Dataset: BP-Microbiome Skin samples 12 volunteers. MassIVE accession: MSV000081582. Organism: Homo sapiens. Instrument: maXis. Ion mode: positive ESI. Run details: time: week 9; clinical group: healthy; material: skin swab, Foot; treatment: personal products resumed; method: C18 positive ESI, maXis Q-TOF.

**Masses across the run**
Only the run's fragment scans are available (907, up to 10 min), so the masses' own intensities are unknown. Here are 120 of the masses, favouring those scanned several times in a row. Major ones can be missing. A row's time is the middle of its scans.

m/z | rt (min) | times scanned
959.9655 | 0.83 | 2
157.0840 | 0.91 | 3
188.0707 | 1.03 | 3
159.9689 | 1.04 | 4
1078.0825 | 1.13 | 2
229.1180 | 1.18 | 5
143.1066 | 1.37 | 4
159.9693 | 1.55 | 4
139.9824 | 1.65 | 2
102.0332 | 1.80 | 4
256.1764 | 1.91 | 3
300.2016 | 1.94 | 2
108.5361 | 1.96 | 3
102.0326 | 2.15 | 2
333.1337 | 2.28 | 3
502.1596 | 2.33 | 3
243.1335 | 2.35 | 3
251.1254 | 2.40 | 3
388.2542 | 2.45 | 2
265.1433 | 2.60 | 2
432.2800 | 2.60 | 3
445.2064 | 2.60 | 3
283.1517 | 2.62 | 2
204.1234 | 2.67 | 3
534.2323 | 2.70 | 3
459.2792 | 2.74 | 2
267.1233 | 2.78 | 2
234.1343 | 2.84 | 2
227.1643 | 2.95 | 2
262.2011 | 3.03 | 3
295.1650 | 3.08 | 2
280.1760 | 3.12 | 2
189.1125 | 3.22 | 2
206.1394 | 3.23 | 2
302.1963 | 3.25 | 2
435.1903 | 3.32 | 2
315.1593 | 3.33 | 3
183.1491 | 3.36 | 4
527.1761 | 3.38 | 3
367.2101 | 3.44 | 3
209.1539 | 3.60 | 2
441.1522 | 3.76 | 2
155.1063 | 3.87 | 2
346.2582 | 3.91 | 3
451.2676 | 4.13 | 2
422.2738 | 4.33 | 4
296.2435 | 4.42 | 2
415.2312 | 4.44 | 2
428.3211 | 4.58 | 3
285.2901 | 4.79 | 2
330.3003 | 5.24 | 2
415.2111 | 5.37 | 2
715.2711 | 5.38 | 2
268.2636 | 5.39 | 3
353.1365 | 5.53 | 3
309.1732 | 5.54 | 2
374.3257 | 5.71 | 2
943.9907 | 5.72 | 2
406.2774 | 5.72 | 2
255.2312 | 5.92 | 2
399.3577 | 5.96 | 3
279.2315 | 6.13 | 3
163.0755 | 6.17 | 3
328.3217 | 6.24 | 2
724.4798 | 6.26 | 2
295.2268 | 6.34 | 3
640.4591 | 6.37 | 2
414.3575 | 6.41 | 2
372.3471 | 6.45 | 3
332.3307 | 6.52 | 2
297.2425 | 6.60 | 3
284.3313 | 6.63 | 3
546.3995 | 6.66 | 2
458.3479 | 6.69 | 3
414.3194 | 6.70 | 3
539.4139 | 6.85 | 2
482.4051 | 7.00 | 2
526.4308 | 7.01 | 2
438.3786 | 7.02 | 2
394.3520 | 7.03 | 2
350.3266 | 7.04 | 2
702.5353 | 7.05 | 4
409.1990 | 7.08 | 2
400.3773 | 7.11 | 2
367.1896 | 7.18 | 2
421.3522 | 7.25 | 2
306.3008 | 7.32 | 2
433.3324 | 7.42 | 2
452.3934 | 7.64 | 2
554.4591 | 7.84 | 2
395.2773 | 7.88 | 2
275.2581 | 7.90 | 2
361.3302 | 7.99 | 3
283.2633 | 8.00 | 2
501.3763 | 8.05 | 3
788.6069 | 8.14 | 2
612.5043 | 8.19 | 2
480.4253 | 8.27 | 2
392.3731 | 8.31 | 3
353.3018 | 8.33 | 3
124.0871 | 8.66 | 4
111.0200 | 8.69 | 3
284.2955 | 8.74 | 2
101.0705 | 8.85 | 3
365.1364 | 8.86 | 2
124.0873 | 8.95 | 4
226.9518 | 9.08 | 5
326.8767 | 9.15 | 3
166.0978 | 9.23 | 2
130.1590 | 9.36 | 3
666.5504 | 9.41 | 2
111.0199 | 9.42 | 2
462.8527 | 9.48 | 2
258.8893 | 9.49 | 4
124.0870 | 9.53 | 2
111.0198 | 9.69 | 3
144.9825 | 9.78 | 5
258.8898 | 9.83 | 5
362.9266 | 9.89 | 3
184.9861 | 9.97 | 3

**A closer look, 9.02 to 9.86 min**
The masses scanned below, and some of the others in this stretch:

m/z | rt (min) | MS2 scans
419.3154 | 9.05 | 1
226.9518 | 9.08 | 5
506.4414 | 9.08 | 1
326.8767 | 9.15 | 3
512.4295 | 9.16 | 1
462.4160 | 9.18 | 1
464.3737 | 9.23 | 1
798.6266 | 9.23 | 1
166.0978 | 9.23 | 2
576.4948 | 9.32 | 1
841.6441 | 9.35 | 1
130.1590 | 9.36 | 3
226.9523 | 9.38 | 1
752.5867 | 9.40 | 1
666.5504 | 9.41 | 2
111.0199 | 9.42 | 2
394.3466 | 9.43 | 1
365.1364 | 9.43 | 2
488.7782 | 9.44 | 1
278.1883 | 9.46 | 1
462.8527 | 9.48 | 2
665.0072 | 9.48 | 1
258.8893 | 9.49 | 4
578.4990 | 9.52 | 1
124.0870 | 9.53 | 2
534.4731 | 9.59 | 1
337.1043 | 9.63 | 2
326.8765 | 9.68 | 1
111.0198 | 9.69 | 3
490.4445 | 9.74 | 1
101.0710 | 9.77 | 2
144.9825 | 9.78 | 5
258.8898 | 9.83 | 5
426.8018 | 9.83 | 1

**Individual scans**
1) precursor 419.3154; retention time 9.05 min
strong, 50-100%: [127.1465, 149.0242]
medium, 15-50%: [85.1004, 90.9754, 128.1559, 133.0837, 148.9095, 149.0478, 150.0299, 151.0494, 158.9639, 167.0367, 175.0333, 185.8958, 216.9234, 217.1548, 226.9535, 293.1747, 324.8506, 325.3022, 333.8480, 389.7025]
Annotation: Tentative composition C26H43O4+. Some main peaks are unassigned, so the spectrum may be mixed.

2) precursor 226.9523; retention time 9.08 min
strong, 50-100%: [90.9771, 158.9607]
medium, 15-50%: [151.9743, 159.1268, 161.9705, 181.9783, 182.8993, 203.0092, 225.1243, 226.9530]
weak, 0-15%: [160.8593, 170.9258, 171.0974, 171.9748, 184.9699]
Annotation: Likely salt cluster ion. A better scan would help confirm this.

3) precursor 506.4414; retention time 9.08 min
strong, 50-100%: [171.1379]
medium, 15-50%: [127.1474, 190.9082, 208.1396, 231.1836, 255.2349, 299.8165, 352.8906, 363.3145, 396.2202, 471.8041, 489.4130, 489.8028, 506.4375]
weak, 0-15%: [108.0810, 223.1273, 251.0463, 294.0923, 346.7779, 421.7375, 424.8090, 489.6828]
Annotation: Ranked ion formulas (unconfirmed): C28H60NO6+, score 0.08. Neutral losses: NH3 to 489.4130. Low-mass fragments fit 127.1474 C9H19+, 108.0810 C7H10N+.

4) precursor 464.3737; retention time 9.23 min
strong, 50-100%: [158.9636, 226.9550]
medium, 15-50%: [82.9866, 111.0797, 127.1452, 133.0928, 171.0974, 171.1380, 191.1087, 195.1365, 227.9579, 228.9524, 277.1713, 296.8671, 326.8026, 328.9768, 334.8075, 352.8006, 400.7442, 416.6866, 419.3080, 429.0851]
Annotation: Tentative composition C28H50NO4+. Some main peaks are unassigned, so the spectrum may be mixed.

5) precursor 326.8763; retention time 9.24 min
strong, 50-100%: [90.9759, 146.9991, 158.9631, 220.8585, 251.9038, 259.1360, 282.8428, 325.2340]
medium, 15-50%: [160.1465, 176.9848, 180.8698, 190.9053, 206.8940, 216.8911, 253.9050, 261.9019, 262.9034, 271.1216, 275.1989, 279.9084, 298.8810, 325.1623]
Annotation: Probably not a sample metabolite as such: salt cluster ion, C2H4O4Cl2F3Na3K+. A better scan would help confirm this.

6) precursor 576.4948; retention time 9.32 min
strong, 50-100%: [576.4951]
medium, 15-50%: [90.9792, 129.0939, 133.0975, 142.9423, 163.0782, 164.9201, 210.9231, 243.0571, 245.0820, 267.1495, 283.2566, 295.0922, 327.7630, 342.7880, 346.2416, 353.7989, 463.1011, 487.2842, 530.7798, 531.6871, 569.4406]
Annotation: Tentative composition C34H67NNaO4+. This ion alone may not settle the call. Some main peaks are unassigned, so the spectrum may be mixed.

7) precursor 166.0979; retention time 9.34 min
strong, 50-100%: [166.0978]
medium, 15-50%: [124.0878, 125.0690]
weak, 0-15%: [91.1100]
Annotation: Tentative composition C8H12N3O+.
Peak assignments: m/z 124.0878 C6H10N3+; m/z 166.0978 precursor

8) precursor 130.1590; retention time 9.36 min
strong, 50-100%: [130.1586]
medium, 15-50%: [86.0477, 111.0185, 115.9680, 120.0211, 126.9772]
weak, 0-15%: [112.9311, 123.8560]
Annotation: Tentative composition C8H20N+. Some main peaks are unassigned, so the spectrum may be mixed.

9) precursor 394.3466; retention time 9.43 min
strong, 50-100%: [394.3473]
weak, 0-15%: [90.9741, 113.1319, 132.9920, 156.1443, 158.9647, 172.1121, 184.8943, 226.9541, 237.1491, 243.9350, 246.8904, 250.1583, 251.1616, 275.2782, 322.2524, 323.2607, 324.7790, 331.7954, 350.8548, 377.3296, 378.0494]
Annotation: The ion is C28H44N+. A better scan would help confirm this.

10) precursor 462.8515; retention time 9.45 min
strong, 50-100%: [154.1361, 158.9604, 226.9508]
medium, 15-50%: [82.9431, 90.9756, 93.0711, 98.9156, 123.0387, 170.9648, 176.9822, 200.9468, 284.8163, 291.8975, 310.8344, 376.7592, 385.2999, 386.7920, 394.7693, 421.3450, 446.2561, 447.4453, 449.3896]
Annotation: Low-mass fragments fit 93.0711 C7H9+.

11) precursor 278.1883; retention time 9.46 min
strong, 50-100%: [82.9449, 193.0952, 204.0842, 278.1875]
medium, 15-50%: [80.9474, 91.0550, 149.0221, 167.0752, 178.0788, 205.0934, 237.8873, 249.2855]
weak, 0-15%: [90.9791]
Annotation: The ion is C20H24N+. A better scan would help confirm this. Some main peaks are unassigned, so the spectrum may be mixed.

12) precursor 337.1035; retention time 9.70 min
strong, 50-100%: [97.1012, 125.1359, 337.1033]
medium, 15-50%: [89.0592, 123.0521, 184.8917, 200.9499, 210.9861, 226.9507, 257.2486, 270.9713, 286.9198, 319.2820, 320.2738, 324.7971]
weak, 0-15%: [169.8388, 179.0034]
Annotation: Low-mass fragments fit 97.1012 C7H13+, 89.0592 C4H9O2+.

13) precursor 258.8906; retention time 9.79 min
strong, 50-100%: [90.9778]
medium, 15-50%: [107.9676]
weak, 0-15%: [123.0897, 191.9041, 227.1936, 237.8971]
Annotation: Tentative composition C7H3Cl4O2+. A better scan would help confirm this. Some main peaks are unassigned, so the spectrum may be mixed.

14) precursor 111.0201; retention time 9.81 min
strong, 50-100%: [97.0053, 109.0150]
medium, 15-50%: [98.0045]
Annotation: Tentative composition C2H8O3P+. A better scan would help confirm this.

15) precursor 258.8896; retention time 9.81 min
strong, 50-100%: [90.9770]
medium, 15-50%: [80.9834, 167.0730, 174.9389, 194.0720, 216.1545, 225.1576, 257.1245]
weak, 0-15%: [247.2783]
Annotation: Tentative composition C7H3Cl4O2+. A better scan would help confirm this. Some main peaks are unassigned, so the spectrum may be mixed.

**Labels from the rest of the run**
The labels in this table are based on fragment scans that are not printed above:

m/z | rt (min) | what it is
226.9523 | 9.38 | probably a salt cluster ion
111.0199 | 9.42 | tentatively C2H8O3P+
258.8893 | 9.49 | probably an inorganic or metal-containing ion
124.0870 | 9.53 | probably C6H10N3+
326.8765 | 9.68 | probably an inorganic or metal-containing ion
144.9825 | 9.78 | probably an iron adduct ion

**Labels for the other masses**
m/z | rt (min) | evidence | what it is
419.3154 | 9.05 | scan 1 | tentatively C26H43O4+ (the spectrum may be mixed)
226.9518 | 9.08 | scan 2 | probably a salt cluster ion
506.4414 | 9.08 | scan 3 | unknown
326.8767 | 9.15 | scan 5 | probably a salt cluster ion
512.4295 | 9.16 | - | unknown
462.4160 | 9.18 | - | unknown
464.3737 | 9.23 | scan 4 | tentatively C28H50NO4+ (the spectrum may be mixed)
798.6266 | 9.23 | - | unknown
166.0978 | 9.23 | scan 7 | tentatively C8H12N3O+
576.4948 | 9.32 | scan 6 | tentatively C34H67NNaO4+ (the spectrum may be mixed)
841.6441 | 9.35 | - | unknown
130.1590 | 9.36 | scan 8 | tentatively C8H20N+ (the spectrum may be mixed)
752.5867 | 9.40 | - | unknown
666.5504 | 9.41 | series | likely an ethoxylated polymer, one of a series with steps of C2H4O
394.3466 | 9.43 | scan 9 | probably C28H44N+
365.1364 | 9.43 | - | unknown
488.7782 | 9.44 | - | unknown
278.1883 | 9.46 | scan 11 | probably C20H24N+ (the spectrum may be mixed)
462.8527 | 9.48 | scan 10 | unknown
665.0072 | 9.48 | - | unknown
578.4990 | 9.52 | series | likely an ethoxylated polymer, one of a series with steps of C2H4O
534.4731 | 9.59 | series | likely an ethoxylated polymer, one of a series with steps of C2H4O
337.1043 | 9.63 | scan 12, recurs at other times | unknown (perhaps background, or a peak's tail)
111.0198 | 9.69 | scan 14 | tentatively C2H8O3P+
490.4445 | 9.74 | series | likely an ethoxylated polymer, one of a series with steps of C2H4O
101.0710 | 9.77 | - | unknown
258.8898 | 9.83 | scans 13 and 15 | tentatively C7H3Cl4O2+ (the spectrum may be mixed)
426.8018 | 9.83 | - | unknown